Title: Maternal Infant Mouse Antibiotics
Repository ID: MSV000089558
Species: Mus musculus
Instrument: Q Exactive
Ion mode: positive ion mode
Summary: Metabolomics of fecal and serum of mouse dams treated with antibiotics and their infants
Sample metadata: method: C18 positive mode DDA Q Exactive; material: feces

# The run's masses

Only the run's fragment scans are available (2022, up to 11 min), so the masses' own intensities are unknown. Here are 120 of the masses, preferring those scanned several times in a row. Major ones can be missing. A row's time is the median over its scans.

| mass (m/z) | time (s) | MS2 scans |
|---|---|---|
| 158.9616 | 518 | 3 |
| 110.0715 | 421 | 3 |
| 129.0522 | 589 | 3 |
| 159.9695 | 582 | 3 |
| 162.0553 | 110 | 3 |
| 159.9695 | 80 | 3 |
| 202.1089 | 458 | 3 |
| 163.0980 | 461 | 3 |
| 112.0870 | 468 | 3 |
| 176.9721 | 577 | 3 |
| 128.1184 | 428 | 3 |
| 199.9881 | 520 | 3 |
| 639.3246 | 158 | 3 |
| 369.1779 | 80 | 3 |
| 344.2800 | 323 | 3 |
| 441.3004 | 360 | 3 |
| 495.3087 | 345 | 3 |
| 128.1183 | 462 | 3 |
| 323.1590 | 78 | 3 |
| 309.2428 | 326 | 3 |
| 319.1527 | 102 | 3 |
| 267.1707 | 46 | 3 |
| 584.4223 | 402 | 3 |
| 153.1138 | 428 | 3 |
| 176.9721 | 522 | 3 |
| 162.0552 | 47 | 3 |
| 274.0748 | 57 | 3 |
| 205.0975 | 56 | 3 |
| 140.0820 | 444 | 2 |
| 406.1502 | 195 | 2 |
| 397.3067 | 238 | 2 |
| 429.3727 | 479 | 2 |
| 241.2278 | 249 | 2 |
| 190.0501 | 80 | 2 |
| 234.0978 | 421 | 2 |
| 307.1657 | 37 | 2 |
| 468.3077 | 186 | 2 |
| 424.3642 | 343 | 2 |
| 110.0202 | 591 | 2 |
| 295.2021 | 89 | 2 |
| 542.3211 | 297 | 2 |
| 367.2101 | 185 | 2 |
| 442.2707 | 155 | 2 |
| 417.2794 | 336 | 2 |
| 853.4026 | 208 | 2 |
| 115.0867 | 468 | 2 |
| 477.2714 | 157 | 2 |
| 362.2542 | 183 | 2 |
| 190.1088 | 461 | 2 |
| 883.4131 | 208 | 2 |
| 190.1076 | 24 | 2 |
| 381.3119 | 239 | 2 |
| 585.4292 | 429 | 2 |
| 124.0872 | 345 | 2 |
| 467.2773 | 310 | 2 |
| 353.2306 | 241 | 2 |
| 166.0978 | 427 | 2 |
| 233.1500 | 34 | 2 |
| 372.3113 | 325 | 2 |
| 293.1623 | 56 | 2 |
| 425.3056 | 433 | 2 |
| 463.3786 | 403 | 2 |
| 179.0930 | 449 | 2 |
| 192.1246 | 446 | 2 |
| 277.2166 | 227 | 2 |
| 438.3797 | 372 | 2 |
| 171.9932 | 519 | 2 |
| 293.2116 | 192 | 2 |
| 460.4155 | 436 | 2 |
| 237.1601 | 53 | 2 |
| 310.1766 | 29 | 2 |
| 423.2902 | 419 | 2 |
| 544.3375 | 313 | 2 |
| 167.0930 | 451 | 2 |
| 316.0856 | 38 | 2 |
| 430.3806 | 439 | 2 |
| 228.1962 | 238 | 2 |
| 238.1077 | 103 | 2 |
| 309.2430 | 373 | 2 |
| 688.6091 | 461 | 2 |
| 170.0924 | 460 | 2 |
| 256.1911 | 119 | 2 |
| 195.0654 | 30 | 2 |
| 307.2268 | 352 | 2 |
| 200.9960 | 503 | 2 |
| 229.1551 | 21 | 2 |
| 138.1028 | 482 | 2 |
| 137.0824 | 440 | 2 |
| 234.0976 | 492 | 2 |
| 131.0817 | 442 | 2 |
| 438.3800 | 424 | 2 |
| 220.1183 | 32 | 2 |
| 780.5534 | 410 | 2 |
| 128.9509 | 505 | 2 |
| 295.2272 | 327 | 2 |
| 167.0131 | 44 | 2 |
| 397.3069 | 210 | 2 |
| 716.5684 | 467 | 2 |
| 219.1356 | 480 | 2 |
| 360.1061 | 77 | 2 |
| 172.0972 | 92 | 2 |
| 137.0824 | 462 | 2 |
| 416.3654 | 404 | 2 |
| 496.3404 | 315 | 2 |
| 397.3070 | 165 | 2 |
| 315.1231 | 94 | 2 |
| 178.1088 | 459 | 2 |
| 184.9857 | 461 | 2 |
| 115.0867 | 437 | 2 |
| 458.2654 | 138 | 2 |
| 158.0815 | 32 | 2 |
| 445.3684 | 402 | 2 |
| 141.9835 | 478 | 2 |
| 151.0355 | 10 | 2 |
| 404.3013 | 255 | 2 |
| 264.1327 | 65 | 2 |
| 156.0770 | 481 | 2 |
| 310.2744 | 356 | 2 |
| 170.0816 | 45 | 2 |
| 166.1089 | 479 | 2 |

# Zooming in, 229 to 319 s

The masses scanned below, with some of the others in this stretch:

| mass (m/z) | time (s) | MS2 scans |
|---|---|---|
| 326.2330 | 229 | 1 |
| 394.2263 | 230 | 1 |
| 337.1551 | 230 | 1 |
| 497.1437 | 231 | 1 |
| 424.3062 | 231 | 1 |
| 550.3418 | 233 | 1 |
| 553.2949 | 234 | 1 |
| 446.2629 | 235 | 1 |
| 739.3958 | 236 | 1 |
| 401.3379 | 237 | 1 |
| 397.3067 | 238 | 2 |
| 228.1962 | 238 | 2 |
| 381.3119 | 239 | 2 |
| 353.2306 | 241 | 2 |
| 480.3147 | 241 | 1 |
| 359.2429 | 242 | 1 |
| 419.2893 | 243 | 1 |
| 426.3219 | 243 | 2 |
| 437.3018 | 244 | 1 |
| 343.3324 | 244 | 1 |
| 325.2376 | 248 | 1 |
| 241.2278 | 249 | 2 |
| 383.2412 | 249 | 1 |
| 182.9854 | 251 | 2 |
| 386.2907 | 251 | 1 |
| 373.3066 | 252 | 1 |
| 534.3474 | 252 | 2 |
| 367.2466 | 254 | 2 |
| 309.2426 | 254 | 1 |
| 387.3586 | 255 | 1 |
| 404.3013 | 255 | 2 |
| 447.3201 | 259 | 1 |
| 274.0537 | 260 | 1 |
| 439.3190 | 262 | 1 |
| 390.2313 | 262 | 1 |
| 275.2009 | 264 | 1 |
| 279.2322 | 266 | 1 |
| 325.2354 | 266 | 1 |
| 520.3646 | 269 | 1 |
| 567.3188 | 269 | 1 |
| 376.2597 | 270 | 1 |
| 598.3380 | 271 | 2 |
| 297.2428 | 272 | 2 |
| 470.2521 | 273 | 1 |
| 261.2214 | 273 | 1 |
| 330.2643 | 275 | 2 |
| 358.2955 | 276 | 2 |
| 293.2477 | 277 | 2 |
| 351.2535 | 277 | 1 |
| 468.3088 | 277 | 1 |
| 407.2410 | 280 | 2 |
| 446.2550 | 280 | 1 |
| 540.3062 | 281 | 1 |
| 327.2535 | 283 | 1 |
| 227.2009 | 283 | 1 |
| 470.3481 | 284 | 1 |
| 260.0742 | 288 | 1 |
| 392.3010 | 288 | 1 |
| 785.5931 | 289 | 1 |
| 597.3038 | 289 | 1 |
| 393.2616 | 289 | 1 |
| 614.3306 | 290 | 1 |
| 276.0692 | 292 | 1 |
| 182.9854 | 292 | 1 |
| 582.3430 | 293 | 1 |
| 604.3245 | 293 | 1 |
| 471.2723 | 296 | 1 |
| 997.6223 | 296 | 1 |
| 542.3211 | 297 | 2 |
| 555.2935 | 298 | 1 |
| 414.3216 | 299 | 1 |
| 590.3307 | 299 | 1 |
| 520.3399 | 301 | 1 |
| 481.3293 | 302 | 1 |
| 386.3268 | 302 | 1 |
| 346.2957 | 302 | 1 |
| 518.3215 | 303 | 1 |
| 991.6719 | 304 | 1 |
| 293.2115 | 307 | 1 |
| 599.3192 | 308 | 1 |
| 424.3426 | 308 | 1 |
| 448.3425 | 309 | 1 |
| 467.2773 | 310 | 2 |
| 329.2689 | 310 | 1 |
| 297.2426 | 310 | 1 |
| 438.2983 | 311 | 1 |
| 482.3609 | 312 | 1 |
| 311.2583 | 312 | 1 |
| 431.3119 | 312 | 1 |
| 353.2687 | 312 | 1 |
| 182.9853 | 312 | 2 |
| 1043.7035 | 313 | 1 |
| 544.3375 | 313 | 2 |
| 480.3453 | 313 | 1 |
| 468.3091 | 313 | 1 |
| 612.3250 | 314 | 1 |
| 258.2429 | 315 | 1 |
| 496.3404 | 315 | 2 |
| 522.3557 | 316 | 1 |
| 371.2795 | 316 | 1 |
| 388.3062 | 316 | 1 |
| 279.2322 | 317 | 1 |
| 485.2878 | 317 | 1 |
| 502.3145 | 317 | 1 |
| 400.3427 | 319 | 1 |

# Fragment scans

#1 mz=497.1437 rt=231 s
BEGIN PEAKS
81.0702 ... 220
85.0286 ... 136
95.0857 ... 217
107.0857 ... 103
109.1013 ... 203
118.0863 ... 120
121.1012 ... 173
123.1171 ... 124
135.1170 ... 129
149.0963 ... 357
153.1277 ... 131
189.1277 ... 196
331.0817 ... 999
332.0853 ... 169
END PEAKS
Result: Low-mass fragments fit 153.1277 C10H17O+, 149.0963 C10H13O+, 135.1170 C10H15+, 123.1171 C9H15+, 118.0863 C5H12NO2+, 109.1013 C8H13+, 107.0857 C8H11+, 95.0857 C7H11+, 85.0286 C4H5O2+, 81.0702 C6H9+.

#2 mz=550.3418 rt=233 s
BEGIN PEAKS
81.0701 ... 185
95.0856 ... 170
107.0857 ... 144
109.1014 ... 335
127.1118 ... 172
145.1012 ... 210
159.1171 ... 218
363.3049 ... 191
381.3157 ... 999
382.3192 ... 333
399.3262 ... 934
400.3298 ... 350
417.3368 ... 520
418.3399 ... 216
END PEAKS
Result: C27H52NO8S+; most likely C27H48O8S as [M+NH4]+. No structure assigned.

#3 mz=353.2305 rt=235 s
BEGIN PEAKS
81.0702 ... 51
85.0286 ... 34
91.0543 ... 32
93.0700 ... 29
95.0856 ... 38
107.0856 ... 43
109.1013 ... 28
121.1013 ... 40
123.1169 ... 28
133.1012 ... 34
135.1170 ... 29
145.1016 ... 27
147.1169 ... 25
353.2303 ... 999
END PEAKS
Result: Low-mass fragments fit 147.1169 C11H15+, 145.1016 C11H13+, 135.1170 C10H15+, 133.1012 C10H13+, 123.1169 C9H15+, 109.1013 C8H13+, 107.0856 C8H11+, 95.0856 C7H11+, 93.0700 C7H9+, 91.0543 C7H7+, 85.0286 C4H5O2+, 81.0702 C6H9+. Often a marker: 91.0543 (benzyl or tropylium); isomers are possible.

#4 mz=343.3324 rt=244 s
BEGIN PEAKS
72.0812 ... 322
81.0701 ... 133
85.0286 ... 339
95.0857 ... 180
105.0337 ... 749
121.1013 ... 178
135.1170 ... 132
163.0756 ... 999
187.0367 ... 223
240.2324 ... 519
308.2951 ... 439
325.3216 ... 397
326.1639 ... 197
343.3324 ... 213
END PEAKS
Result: Ion formula probably C20H43N2O2+. Confidence 0.80.
Peaks:
- 72.0812 C4H10N+
- 81.0701 C6H9+
- 85.0286 C4H5O2+
- 95.0857 C7H11+
- 135.1170 C10H15+
- 240.2324 C15H30NO+ (loss of C5H13NO)
- 308.2951 C20H38NO+ (loss of H2O + NH3)
- 325.3216 C20H41N2O+ (loss of H2O)
- 343.3324 C20H43N2O2+ (precursor)

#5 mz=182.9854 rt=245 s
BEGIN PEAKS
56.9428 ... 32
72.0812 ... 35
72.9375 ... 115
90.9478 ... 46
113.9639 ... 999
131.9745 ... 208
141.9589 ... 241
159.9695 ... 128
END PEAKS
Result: Likely inorganic or metal-containing ion. Confidence 0.80.

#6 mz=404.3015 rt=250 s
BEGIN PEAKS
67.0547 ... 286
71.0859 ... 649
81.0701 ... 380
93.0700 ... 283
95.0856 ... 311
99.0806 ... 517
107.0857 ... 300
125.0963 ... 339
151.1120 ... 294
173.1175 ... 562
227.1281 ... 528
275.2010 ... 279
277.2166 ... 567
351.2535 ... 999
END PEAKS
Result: C21H42NO6+; most likely C21H38O6 as [M+NH4]+. No structure assigned. This scan alone may not settle the call. Confidence 0.91.
Peaks:
- 67.0547 C5H7+
- 71.0859 C5H11+
- 81.0701 C6H9+
- 93.0700 C7H9+
- 95.0856 C7H11+
- 99.0806 C6H11O+
- 107.0857 C8H11+
- 125.0963 C8H13O+
- 151.1120 C10H15O+
- 173.1175 C9H17O3+
- 275.2010 C18H27O2+
- 277.2166 C18H29O2+
- 351.2535 C21H35O4+ (loss of 2 H2O + NH3)

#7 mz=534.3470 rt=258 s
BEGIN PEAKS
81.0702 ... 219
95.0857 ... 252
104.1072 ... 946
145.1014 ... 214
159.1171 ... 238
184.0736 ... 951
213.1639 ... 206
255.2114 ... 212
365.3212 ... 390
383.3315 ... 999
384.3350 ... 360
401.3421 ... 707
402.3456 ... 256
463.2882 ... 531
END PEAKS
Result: Low-mass fragments fit 159.1171 C12H15+, 145.1014 C11H13+, 104.1072 C5H14NO+, 95.0857 C7H11+, 81.0702 C6H9+. Often a marker: 104.1072 (choline); isomers are possible.

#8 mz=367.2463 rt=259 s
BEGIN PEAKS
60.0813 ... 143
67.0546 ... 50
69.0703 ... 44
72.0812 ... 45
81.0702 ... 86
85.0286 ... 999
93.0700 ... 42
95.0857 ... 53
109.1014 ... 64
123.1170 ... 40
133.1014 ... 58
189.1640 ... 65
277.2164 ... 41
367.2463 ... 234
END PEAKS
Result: C19H36NaO5+; most likely C19H36O5 as [M+Na]+. No structure assigned. Confidence 0.72.
Chance of each structure for C19H36O5 [M+Na]+:
- bempedoic acid, CC(C)(CCCCCC(O)CCCCCC(C)(C)C(=O)O)C(=O)O, p=28%
- not listed, p=72%
Peaks:
- 67.0546 C5H7+
- 69.0703 C5H9+
- 81.0702 C6H9+
- 85.0286 C4H5O2+
- 93.0700 C7H9+
- 95.0857 C7H11+
- 109.1014 C8H13+
- 123.1170 C9H15+
- 133.1014 C10H13+
- 189.1640 C14H21+
- 277.2164 C18H29O2+
- 367.2463 C19H36NaO5+ (precursor)

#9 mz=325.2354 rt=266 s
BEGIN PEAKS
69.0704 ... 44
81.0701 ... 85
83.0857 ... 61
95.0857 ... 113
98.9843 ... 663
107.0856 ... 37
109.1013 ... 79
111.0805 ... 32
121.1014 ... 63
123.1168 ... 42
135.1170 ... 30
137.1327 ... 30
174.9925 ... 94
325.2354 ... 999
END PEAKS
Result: Ion formula probably C17H34NaO4+. This scan alone may not settle the call.

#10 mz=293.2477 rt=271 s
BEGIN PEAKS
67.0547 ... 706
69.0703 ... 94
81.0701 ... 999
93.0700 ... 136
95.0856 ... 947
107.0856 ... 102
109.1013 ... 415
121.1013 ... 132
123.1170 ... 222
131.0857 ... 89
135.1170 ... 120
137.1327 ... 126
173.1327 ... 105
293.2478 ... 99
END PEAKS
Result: Tentatively the lipid FA 18:3 methyl ester (C19H32O2, [M+H]+). Confidence 0.84.
Peaks:
- 67.0547 C5H7+
- 69.0703 C5H9+
- 81.0701 C6H9+
- 93.0700 C7H9+
- 95.0856 C7H11+ (loss of C12H22O2)
- 107.0856 C8H11+ (loss of C11H22O2)
- 109.1013 C8H13+ (loss of C11H20O2)
- 123.1170 C9H15+ (loss of C10H18O2)
- 131.0857 C10H11+
- 135.1170 C10H15+ (loss of C9H18O2)
- 137.1327 C10H17+ (loss of C9H16O2)
- 293.2478 C19H33O2+ (precursor)

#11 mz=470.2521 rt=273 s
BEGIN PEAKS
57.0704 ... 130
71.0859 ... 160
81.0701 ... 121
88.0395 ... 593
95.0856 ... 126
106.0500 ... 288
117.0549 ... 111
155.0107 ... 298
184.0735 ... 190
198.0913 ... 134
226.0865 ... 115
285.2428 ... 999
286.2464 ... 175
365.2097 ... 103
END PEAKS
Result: Tentatively the lipid LPS 14:0 (C20H40NO9P, [M+H]+). Confidence 0.57.
Peaks:
- 57.0704 C4H9+
- 71.0859 C5H11+
- 81.0701 C6H9+
- 88.0395 C3H6NO2+
- 95.0856 C7H11+
- 106.0500 C3H8NO3+
- 117.0549 C5H9O3+
- 155.0107 C3H8O5P+
- 184.0735 C5H15NO4P+
- 198.0913 C13H12NO+
- 226.0865 C14H12NO2+
- 285.2428 C17H33O3+ (loss of C3H8NO6P)
- 365.2097 C17H34O6P+ (loss of C3H7NO3)

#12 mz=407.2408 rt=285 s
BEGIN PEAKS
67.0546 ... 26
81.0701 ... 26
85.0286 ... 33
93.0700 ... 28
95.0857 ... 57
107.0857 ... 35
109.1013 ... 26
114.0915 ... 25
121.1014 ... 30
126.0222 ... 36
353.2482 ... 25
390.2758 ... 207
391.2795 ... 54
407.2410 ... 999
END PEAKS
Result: Composition C21H36NaO6+; not identified further. This ion alone may not settle the call.

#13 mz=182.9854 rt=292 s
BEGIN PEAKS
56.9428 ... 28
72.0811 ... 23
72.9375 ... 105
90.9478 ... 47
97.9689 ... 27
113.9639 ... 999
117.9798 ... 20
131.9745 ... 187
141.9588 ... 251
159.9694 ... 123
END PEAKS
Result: Likely inorganic or metal-containing ion. Confidence 0.80.

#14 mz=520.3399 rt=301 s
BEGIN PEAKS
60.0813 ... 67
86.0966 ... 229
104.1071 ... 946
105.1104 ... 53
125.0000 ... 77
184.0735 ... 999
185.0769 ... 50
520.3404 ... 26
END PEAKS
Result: LPC 18:2, C26H50NO7P, [M+H]+; lysophosphatidylcholine by its class-specific fragments. Double-bond position and branching are not determined.
Peaks:
- 60.0813 C3H10N+
- 86.0966 C5H12N+
- 104.1071 C5H14NO+
- 125.0000 C2H6O4P+
- 184.0735 C5H15NO4P+
- 520.3404 C26H51NO7P+ (precursor)

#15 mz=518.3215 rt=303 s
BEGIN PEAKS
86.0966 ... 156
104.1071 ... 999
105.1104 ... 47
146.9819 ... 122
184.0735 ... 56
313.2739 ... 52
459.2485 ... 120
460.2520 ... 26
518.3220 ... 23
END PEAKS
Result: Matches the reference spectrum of LPC 16:0: C24H50NO7P, ion [M+Na]+. Compound class: lysophosphatidylcholine.
Peaks:
- 86.0966 C5H12N+
- 104.1071 C5H14NO+
- 146.9819 C2H5NaO4P+
- 313.2739 C19H37O3+
- 459.2485 C21H41NaO7P+ (loss of C3H9N)
- 518.3220 C24H50NNaO7P+ (precursor)

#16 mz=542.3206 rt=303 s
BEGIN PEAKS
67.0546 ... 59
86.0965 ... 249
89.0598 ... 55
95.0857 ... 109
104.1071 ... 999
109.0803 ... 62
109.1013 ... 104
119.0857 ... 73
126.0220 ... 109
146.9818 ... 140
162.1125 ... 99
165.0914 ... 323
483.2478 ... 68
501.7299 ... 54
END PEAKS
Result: Elutes with scan 14, and together they fit one molecule, C26H50NO7P, as [M+H]+ there and [M+Na]+ here. Tentatively the lipid LPC 18:2 (C26H50NO7P, [M+Na]+). This scan alone may not settle the call. Confidence 0.63.
Peaks:
- 67.0546 C5H7+
- 86.0965 C5H12N+
- 95.0857 C7H11+
- 104.1071 C5H14NO+
- 109.1013 C8H13+
- 119.0857 C9H11+
- 146.9818 C2H5NaO4P+
- 162.1125 C7H16NO3+
- 165.0914 C10H13O2+
- 483.2478 C23H41NaO7P+ (loss of C3H9N)

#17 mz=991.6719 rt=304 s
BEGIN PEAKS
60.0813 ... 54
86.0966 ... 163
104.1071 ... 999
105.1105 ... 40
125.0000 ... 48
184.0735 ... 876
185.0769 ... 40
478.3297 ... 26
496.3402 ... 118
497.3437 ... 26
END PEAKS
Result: Comes out with scan 15, and together they fit one molecule, C24H50NO7P, as [M+Na]+ there and [2M+H]+ here. That would make the ion C48H101N2O14P2+.
Peaks:
- 60.0813 C3H10N+
- 86.0966 C5H12N+
- 104.1071 C5H14NO+
- 125.0000 C2H6O4P+
- 184.0735 C5H15NO4P+
- 496.3402 C24H51NO7P+

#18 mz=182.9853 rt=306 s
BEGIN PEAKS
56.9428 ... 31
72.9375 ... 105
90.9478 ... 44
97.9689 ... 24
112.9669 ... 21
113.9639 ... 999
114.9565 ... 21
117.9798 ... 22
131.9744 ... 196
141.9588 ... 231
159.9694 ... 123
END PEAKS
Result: Likely inorganic or metal-containing ion. Confidence 0.80.

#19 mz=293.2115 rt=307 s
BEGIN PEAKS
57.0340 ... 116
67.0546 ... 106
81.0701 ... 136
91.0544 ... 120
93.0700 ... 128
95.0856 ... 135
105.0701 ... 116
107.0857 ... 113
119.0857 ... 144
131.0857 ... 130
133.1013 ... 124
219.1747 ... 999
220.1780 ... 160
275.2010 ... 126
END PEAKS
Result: Composition C18H29O3+; not identified further. Confidence 1.00.
Peaks:
- 57.0340 C3H5O+
- 67.0546 C5H7+
- 81.0701 C6H9+
- 91.0544 C7H7+
- 93.0700 C7H9+
- 95.0856 C7H11+ (loss of C11H18O3)
- 105.0701 C8H9+ (loss of C10H20O3)
- 107.0857 C8H11+ (loss of C10H18O3)
- 119.0857 C9H11+ (loss of C9H18O3)
- 131.0857 C10H11+ (loss of C8H18O3)
- 133.1013 C10H13+ (loss of C8H16O3)
- 219.1747 C15H23O+ (loss of C3H6O2)
- 275.2010 C18H27O2+ (loss of H2O)

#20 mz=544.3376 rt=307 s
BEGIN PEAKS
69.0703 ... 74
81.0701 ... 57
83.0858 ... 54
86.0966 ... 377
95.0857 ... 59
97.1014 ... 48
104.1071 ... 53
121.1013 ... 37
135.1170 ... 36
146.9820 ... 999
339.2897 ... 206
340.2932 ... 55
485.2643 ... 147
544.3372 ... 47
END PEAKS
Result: [M+Na]+ of LPC 18:1, C26H52NO7P. Confidence 0.91.
Peaks:
- 69.0703 C5H9+
- 81.0701 C6H9+
- 83.0858 C6H11+
- 86.0966 C5H12N+
- 95.0857 C7H11+
- 97.1014 C7H13+
- 104.1071 C5H14NO+
- 146.9820 C2H5NaO4P+
- 339.2897 C21H39O3+
- 485.2643 C23H43NaO7P+ (loss of C3H9N)
- 544.3372 C26H52NNaO7P+ (precursor)

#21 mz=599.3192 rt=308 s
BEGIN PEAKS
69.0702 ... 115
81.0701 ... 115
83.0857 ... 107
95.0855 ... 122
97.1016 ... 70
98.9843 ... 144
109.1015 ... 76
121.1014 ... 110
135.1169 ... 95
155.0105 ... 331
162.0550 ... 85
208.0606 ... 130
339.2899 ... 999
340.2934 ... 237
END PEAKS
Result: [M+H]+ of LPI 18:1, C27H51O12P. Confidence 0.94.
Peaks:
- 69.0702 C5H9+
- 81.0701 C6H9+
- 83.0857 C6H11+
- 95.0855 C7H11+
- 97.1016 C7H13+
- 98.9843 H4O4P+
- 109.1015 C8H13+
- 135.1169 C10H15+
- 155.0105 C3H8O5P+
- 339.2899 C21H39O3+

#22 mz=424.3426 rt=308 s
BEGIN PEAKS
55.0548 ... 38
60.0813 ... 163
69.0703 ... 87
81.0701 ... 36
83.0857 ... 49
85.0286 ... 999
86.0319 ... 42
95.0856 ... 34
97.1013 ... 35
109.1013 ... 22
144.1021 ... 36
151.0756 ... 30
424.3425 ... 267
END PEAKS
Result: Composition C25H46NO4+; not identified further. Confidence 1.00. Likely class: Fatty Acyls.
Peaks:
- 60.0813 C3H10N+
- 69.0703 C5H9+
- 83.0857 C6H11+
- 85.0286 C4H5O2+
- 424.3425 C25H46NO4+ (precursor)

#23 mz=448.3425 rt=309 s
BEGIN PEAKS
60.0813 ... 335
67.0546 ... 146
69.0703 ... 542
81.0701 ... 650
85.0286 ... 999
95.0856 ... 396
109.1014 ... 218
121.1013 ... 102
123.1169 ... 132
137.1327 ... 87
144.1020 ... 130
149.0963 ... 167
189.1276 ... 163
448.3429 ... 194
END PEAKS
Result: CAR 20:4, C27H45NO4, [M+H]+ (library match). The chain is known only by its carbons and double bonds. Class: acylcarnitine.
Peaks:
- 60.0813 C3H10N+
- 67.0546 C5H7+
- 69.0703 C5H9+
- 81.0701 C6H9+
- 85.0286 C4H5O2+
- 95.0856 C7H11+
- 109.1014 C8H13+
- 123.1169 C9H15+
- 144.1020 C7H14NO2+
- 149.0963 C10H13O+
- 448.3429 C27H46NO4+ (precursor)

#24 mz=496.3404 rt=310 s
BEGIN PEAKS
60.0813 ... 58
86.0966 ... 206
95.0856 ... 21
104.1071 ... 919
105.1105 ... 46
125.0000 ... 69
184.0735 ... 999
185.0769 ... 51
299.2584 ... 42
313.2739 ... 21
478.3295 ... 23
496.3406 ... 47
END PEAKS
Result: [M+H]+ of LPC 16:0, C24H50NO7P (rule-based lipid annotation). Branching and the place of the chain on the backbone are not determined.
Peaks:
- 60.0813 C3H10N+
- 86.0966 C5H12N+
- 104.1071 C5H14NO+
- 125.0000 C2H6O4P+
- 184.0735 C5H15NO4P+
- 299.2584 C18H35O3+ (loss of C6H16NO4P)
- 496.3406 C24H51NO7P+ (precursor)

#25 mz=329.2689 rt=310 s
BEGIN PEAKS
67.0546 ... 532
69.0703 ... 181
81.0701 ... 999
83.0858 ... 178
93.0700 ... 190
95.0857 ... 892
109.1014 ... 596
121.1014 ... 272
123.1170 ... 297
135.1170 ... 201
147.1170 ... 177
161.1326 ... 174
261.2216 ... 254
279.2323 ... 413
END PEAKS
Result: C19H37O4+; most likely C19H36O4 as [M+H]+. No structure assigned. Confidence 0.86.
Peaks:
- 67.0546 C5H7+
- 69.0703 C5H9+
- 81.0701 C6H9+
- 83.0858 C6H11+
- 93.0700 C7H9+
- 95.0857 C7H11+
- 109.1014 C8H13+
- 123.1170 C9H15+
- 135.1170 C10H15+
- 147.1170 C11H15+
- 161.1326 C12H17+
- 261.2216 C18H29O+
- 279.2323 C18H31O2+

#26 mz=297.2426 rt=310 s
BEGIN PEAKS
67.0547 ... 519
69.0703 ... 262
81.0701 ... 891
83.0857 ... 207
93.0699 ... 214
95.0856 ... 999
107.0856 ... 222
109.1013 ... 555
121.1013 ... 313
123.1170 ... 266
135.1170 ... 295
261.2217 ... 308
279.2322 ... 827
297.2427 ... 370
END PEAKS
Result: Composition C18H33O3+; not identified further. Confidence 1.00.
Peaks:
- 67.0547 C5H7+
- 69.0703 C5H9+
- 81.0701 C6H9+
- 83.0857 C6H11+
- 93.0699 C7H9+
- 95.0856 C7H11+
- 107.0856 C8H11+ (loss of C10H22O3)
- 109.1013 C8H13+ (loss of C10H20O3)
- 123.1170 C9H15+ (loss of C9H18O3)
- 135.1170 C10H15+ (loss of C8H18O3)
- 261.2217 C18H29O+ (loss of 2 H2O)
- 279.2322 C18H31O2+ (loss of H2O)
- 297.2427 C18H33O3+ (precursor)

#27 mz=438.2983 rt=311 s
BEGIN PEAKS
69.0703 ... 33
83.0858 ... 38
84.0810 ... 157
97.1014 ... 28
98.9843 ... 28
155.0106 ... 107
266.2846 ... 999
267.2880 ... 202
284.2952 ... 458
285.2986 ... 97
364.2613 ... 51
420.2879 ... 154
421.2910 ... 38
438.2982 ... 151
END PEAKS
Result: [M+H]+ of LPE O-16:1, C21H44NO6P; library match, given at the level the spectrum supports. (ether lysophosphatidylethanolamine).
Peaks:
- 83.0858 C6H11+
- 84.0810 C5H10N+
- 97.1014 C7H13+
- 98.9843 H4O4P+
- 155.0106 C3H8O5P+
- 266.2846 C18H36N+ (loss of C3H9O6P)
- 284.2952 C18H38NO+ (loss of C3H7O5P)
- 364.2613 C18H39NO4P+ (loss of C3H6O2)
- 420.2879 C21H43NO5P+ (loss of H2O)
- 438.2982 C21H45NO6P+ (precursor)

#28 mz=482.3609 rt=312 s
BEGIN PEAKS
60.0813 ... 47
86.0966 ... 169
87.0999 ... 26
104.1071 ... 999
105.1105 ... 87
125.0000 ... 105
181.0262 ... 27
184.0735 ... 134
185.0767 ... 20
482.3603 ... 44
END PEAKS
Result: LPC O-16:0, C24H52NO6P, [M+H]+ (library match). The spectrum gives chain length, not branching or attachment site. Class: ether lysophosphatidylcholine.
Peaks:
- 60.0813 C3H10N+
- 86.0966 C5H12N+
- 104.1071 C5H14NO+
- 125.0000 C2H6O4P+
- 184.0735 C5H15NO4P+
- 482.3603 C24H53NO6P+ (precursor)

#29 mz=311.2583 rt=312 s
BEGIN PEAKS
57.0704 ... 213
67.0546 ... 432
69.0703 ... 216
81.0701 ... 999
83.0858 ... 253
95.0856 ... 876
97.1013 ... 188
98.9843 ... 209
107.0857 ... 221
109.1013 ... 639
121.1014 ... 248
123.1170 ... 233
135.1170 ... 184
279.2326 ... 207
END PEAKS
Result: Comes out with scan 25, and together they fit one molecule, C19H36O4, as [M+H]+ there and [M+H-H2O]+ here. The ion is then C19H35O3+.
Peaks:
- 57.0704 C4H9+
- 67.0546 C5H7+
- 69.0703 C5H9+
- 81.0701 C6H9+
- 83.0858 C6H11+
- 95.0856 C7H11+
- 97.1013 C7H13+
- 107.0857 C8H11+
- 109.1013 C8H13+
- 123.1170 C9H15+ (loss of C10H20O3)
- 135.1170 C10H15+ (loss of C9H20O3)
- 279.2326 C18H31O2+ (loss of CH4O)

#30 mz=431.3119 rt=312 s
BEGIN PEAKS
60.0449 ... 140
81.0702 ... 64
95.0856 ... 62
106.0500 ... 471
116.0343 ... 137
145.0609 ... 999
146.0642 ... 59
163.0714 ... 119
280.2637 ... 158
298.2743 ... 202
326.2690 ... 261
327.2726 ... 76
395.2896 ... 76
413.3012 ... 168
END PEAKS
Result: C22H43N2O6+; most likely C22H42N2O6 as [M+H]+. No structure assigned. Confidence 0.98. Likely class: Carboxylic acids and derivatives.
Peaks:
- 60.0449 C2H6NO+
- 81.0702 C6H9+
- 95.0856 C7H11+
- 106.0500 C3H8NO3+
- 116.0343 C4H6NO3+
- 145.0609 C5H9N2O3+
- 163.0714 C5H11N2O4+
- 280.2637 C18H34NO+ (loss of C4H9NO5)
- 298.2743 C18H36NO2+ (loss of C4H7NO4)
- 326.2690 C19H36NO3+ (loss of C3H7NO3)
- 413.3012 C22H41N2O5+ (loss of H2O)

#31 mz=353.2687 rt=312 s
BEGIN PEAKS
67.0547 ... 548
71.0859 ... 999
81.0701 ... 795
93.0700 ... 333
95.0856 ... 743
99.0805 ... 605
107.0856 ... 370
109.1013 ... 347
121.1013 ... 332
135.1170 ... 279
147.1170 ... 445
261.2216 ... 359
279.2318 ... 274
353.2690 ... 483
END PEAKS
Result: Composition C21H37O4+; not identified further. Confidence 1.00.
Peaks:
- 67.0547 C5H7+
- 71.0859 C5H11+
- 81.0701 C6H9+
- 93.0700 C7H9+
- 95.0856 C7H11+
- 99.0805 C6H11O+
- 107.0856 C8H11+
- 109.1013 C8H13+
- 135.1170 C10H15+
- 147.1170 C11H15+
- 261.2216 C18H29O+ (loss of C3H8O3)
- 279.2318 C18H31O2+ (loss of C3H6O2)
- 353.2690 C21H37O4+ (precursor)

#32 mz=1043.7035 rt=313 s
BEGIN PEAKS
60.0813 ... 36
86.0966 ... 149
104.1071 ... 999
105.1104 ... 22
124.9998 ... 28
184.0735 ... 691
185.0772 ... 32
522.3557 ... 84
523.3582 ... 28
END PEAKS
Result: Appears at about the same time as scan 20, and the two masses fit one molecule, C26H52NO7P, as [M+Na]+ there and [2M+H]+ here. That would make the ion C52H105N2O14P2+.
Peaks:
- 86.0966 C5H12N+
- 104.1071 C5H14NO+
- 184.0735 C5H15NO4P+

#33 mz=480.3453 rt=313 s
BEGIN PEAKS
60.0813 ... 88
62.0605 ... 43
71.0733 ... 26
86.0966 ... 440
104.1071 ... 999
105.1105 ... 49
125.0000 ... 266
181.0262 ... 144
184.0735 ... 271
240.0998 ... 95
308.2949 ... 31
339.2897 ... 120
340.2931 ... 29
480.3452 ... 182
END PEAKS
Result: Composition C24H51NO6P+; not identified further. Confidence 1.00. Likely class: Glycerophospholipids.
Peaks:
- 60.0813 C3H10N+
- 62.0605 C2H8NO+
- 86.0966 C5H12N+
- 104.1071 C5H14NO+
- 125.0000 C2H6O4P+
- 181.0262 C5H10O5P+
- 184.0735 C5H15NO4P+
- 240.0998 C8H19NO5P+
- 339.2897 C21H39O3+
- 480.3452 C24H51NO6P+ (precursor)

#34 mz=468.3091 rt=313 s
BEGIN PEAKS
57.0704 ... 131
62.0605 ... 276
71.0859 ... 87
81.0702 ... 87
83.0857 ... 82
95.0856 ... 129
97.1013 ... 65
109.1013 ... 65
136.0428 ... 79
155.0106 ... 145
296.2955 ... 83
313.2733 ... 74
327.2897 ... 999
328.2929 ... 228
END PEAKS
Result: Fragments are those of a lysophosphatidylethanolamine. Mass fits LPE 17:0, C22H46NO7P, as [M+H]+. The spectrum gives chain length, not branching or attachment site.
Peaks:
- 57.0704 C4H9+
- 62.0605 C2H8NO+
- 71.0859 C5H11+
- 81.0702 C6H9+
- 83.0857 C6H11+
- 95.0856 C7H11+
- 97.1013 C7H13+
- 109.1013 C8H13+
- 155.0106 C3H8O5P+
- 296.2955 C19H38NO+ (loss of C3H9O6P)
- 313.2733 C19H37O3+ (loss of C3H10NO4P)
- 327.2897 C20H39O3+ (loss of C2H8NO4P)

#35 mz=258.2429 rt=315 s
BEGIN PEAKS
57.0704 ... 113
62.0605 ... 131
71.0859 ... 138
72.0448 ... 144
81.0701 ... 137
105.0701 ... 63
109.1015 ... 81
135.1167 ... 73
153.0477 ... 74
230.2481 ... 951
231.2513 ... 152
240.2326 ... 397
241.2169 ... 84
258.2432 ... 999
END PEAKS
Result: C15H32NO2+; most likely C15H31NO2 as [M+H]+. No structure assigned. Confidence 0.89.
Chance of each structure for C15H31NO2 [M+H]+:
- CCCCCCCCCCCCN(C=O)CCO (in silico), p=20%
- not listed, p=80%
Peaks:
- 57.0704 C4H9+
- 62.0605 C2H8NO+ (loss of C13H24O)
- 71.0859 C5H11+ (loss of C10H21NO2)
- 72.0448 C3H6NO+ (loss of C12H26O)
- 81.0701 C6H9+
- 105.0701 C8H9+
- 109.1015 C8H13+
- 135.1167 C10H15+
- 230.2481 C14H32NO+ (loss of CO)
- 240.2326 C15H30NO+ (loss of H2O)
- 241.2169 C15H29O2+ (loss of NH3)
- 258.2432 C15H32NO2+ (precursor)

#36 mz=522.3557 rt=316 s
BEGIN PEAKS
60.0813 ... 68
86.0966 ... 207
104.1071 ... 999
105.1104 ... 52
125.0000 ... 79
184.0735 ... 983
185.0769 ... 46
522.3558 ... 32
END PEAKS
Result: Comes out with scan 20, and the two masses fit one molecule, C26H52NO7P, as [M+Na]+ there and [M+H]+ here. LPC 18:1, C26H52NO7P, [M+H]+; lysophosphatidylcholine by its class-specific fragments.
Peaks:
- 60.0813 C3H10N+
- 86.0966 C5H12N+
- 104.1071 C5H14NO+
- 125.0000 C2H6O4P+
- 184.0735 C5H15NO4P+
- 522.3558 C26H53NO7P+ (precursor)

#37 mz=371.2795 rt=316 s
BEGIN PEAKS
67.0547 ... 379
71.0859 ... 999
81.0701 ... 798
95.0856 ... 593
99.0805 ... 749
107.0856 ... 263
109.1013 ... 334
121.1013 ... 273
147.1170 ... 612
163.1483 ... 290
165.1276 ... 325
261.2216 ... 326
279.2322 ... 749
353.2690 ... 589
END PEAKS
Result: Likely the lipid MG 18:2;O (C21H38O5, [M+H]+). Confidence 0.70.
Peaks:
- 67.0547 C5H7+
- 71.0859 C5H11+
- 81.0701 C6H9+
- 95.0856 C7H11+
- 99.0805 C6H11O+
- 107.0856 C8H11+
- 109.1013 C8H13+
- 147.1170 C11H15+
- 163.1483 C12H19+
- 165.1276 C11H17O+
- 261.2216 C18H29O+
- 279.2322 C18H31O2+ (loss of C3H8O3)
- 353.2690 C21H37O4+ (loss of H2O)

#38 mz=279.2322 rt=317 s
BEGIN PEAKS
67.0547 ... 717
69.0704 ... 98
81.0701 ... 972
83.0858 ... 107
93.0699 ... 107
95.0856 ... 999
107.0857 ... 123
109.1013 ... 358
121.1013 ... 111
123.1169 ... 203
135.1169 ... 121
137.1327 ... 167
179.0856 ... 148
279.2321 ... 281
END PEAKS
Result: Composition C18H31O2+; not identified further. Confidence 1.00. Likely class: Fatty Acyls.
Peaks:
- 67.0547 C5H7+
- 69.0704 C5H9+
- 81.0701 C6H9+ (loss of C12H22O2)
- 83.0858 C6H11+ (loss of C12H20O2)
- 93.0699 C7H9+ (loss of C11H22O2)
- 95.0856 C7H11+ (loss of C11H20O2)
- 107.0857 C8H11+ (loss of C10H20O2)
- 109.1013 C8H13+ (loss of C10H18O2)
- 123.1169 C9H15+ (loss of C9H16O2)
- 135.1169 C10H15+ (loss of C8H16O2)
- 137.1327 C10H17+ (loss of C8H14O2)
- 279.2321 C18H31O2+ (precursor)

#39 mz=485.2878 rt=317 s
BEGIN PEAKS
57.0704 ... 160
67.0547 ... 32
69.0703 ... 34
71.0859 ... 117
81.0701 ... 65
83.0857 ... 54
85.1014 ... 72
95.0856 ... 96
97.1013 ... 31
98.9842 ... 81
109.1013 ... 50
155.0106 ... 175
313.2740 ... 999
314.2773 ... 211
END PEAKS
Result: C22H45O9P, [M+H]+: LPG 16:0 or an isomer (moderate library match). The spectrum gives chain length, not branching or attachment site. Class: lysophosphatidylglycerol.
Peaks:
- 109.1013 C8H13+
- 155.0106 C3H8O5P+
- 313.2740 C19H37O3+ (loss of C3H9O6P)

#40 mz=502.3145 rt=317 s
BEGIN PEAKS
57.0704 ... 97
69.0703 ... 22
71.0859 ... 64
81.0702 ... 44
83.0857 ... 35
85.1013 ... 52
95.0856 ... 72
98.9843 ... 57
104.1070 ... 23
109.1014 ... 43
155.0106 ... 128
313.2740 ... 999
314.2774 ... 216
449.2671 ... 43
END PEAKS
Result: Elutes with scan 39, and together they fit one molecule, C22H45O9P, as [M+H]+ there and [M+NH4]+ here. Likely the lipid LPG 16:0 (C22H45O9P, [M+NH4]+). Confidence 0.75.
Peaks:
- 57.0704 C4H9+
- 71.0859 C5H11+
- 81.0702 C6H9+
- 85.1013 C6H13+
- 95.0856 C7H11+
- 98.9843 H4O4P+
- 109.1014 C8H13+
- 155.0106 C3H8O5P+
- 313.2740 C19H37O3+
- 449.2671 C22H42O7P+ (loss of 2 H2O + NH3)

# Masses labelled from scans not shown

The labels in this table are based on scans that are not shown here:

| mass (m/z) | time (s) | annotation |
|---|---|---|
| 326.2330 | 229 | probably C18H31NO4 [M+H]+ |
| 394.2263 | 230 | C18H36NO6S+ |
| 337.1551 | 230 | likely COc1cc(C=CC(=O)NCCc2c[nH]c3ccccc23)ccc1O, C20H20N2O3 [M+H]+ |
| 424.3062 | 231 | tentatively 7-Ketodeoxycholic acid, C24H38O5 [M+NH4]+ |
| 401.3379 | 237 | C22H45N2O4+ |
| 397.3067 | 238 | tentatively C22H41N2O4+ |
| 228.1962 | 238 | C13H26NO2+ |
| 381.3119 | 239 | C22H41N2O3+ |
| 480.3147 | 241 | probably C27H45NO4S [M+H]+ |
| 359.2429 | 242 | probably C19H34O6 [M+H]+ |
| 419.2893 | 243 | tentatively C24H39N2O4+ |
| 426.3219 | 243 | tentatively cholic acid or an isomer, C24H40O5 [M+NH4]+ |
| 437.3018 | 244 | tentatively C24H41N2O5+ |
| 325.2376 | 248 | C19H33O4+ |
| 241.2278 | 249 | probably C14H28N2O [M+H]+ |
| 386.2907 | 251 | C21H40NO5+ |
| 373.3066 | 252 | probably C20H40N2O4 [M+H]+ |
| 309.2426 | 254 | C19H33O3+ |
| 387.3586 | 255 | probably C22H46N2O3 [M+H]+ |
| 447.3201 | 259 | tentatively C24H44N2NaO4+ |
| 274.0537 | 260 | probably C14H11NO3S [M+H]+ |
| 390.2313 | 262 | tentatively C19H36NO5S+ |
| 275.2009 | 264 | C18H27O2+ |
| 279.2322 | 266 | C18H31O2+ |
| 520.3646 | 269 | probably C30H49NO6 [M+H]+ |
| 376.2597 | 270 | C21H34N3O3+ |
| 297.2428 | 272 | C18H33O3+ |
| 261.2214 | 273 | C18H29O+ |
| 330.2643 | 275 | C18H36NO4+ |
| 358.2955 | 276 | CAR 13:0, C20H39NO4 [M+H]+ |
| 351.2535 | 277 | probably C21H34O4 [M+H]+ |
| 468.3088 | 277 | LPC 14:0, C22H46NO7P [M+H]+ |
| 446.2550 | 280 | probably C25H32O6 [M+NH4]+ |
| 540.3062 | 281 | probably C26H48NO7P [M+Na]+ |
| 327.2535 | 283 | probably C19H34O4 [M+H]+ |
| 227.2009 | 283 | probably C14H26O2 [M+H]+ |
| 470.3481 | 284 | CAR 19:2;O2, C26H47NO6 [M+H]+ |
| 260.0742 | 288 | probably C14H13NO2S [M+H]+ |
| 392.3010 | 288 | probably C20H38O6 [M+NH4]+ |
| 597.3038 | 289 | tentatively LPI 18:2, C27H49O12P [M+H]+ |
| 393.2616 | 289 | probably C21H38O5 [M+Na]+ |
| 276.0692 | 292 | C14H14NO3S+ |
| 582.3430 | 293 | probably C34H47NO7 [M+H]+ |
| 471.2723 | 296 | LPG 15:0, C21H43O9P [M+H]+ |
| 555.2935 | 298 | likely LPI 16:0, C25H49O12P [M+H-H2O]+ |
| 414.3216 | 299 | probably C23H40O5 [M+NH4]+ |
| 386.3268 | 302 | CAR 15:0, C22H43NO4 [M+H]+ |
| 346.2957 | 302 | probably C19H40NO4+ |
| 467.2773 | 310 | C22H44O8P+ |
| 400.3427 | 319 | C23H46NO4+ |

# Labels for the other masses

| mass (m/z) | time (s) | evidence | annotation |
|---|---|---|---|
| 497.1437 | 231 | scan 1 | not assigned |
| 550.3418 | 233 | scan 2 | probably C27H48O8S [M+NH4]+ |
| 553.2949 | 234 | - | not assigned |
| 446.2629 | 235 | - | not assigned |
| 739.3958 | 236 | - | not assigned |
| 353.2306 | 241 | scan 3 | not assigned |
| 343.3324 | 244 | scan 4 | tentatively C20H43N2O2+ |
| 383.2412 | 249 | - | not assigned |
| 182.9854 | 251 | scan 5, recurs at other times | probably an inorganic or metal-containing ion (perhaps background, or a peak's tail) |
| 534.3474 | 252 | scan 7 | not assigned |
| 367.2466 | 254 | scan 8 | probably C19H36O5 [M+Na]+ |
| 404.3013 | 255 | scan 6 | probably C21H38O6 [M+NH4]+ |
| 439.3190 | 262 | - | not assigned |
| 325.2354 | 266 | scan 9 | tentatively C17H34NaO4+ |
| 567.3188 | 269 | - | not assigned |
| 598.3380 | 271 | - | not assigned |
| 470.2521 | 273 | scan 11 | tentatively LPS 14:0, C20H40NO9P [M+H]+ |
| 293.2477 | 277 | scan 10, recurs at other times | tentatively FA 18:3 methyl ester, C19H32O2 [M+H]+ (perhaps background, or a peak's tail) |
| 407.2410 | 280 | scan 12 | probably C21H36NaO6+ |
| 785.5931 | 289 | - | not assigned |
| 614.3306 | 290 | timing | probably [M+NH4]+ of the molecule that gives 597.3038 (tentatively LPI 18:2) |
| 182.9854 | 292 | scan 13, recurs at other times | probably an inorganic or metal-containing ion (perhaps background, or a peak's tail) |
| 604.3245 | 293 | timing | probably [M+Na]+ of the molecule that gives 582.3430 (C34H47NO7) |
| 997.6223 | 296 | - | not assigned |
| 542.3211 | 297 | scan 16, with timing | probably [M+Na]+ of the molecule that gives 520.3399 (LPC 18:2) |
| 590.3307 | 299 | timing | probably [M+NH4]+ of the molecule that gives 555.2935 (likely LPI 16:0) |
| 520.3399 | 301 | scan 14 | LPC 18:2, C26H50NO7P [M+H]+ |
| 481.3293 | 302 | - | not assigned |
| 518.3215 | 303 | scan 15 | putatively LPC 16:0, C24H50NO7P [M+Na]+ |
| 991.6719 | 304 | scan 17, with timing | probably [2M+H]+ of the molecule that gives 518.3215 (putatively LPC 16:0) |
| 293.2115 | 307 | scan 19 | C18H29O3+ |
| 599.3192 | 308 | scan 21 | LPI 18:1, C27H51O12P [M+H]+ |
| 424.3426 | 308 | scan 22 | C25H46NO4+ |
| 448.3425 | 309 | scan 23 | putatively CAR 20:4, C27H45NO4 [M+H]+ |
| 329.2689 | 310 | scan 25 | probably C19H36O4 [M+H]+ |
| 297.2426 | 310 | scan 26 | C18H33O3+ |
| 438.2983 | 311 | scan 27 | putatively LPE O-16:1, C21H44NO6P [M+H]+ |
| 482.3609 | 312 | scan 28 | putatively LPC O-16:0, C24H52NO6P [M+H]+ |
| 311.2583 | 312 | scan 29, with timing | probably [M+H-H2O]+ of the molecule that gives 329.2689 (C19H36O4) |
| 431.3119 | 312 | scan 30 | probably C22H42N2O6 [M+H]+ |
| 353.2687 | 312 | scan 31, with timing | probably [M+H-H2O]+ of the molecule that gives 371.2795 (likely MG 18:2;O) |
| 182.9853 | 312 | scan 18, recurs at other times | probably an inorganic or metal-containing ion (perhaps background, or a peak's tail) |
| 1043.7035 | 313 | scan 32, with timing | probably [2M+H]+ of the molecule that gives 522.3557 (LPC 18:1) |
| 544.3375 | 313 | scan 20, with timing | probably [M+Na]+ of the molecule that gives 522.3557 (LPC 18:1) |
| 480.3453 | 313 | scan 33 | C24H51NO6P+ |
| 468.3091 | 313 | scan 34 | LPE 17:0, C22H46NO7P [M+H]+ |
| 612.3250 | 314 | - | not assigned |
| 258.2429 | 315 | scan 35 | probably C15H31NO2 [M+H]+ |
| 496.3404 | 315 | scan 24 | LPC 16:0, C24H50NO7P [M+H]+ |
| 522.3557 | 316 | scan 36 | LPC 18:1, C26H52NO7P [M+H]+ |
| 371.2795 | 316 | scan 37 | likely MG 18:2;O, C21H38O5 [M+H]+ |
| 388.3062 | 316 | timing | probably [M+NH4]+ of the molecule that gives 371.2795 (likely MG 18:2;O) |
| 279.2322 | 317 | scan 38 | C18H31O2+ |
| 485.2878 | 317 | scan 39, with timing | probably [M+H]+ of the molecule that gives 502.3145 (likely LPG 16:0) |
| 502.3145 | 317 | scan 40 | likely LPG 16:0, C22H45O9P [M+NH4]+ |

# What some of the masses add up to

- At 289 s, 2 masses probably come from one molecule, tentatively LPI 18:2 (C27H49O12P): 597.3038 [M+H]+ and 614.3306 [M+NH4]+.
- At 293 s, 2 masses probably come from one molecule, C34H47NO7: 582.3430 [M+H]+ and 604.3245 [M+Na]+.
- At 298 s, 2 masses probably come from one molecule, likely LPI 16:0 (C25H49O12P): 555.2935 [M+H-H2O]+ and 590.3307 [M+NH4]+.
- At 301 s, 2 masses probably come from one molecule, LPC 18:2 (C26H50NO7P): 520.3399 [M+H]+ and 542.3211 [M+Na]+.
- At 303 s, 2 masses probably come from one molecule, putatively LPC 16:0 (C24H50NO7P): 518.3215 [M+Na]+ and 991.6719 [2M+H]+.
- At 310 s, 2 masses probably come from one molecule, C19H36O4: 329.2689 [M+H]+ and 311.2583 [M+H-H2O]+.
- At 316 s, 3 masses probably come from one molecule, LPC 18:1 (C26H52NO7P): 522.3557 [M+H]+, 544.3375 [M+Na]+ and 1043.7035 [2M+H]+.
- At 316 s, 3 masses probably come from one molecule, likely MG 18:2;O (C21H38O5): 371.2795 [M+H]+, 388.3062 [M+NH4]+ and 353.2687 [M+H-H2O]+.
- At 317 s, 2 masses probably come from one molecule, likely LPG 16:0 (C22H45O9P): 502.3145 [M+NH4]+ and 485.2878 [M+H]+.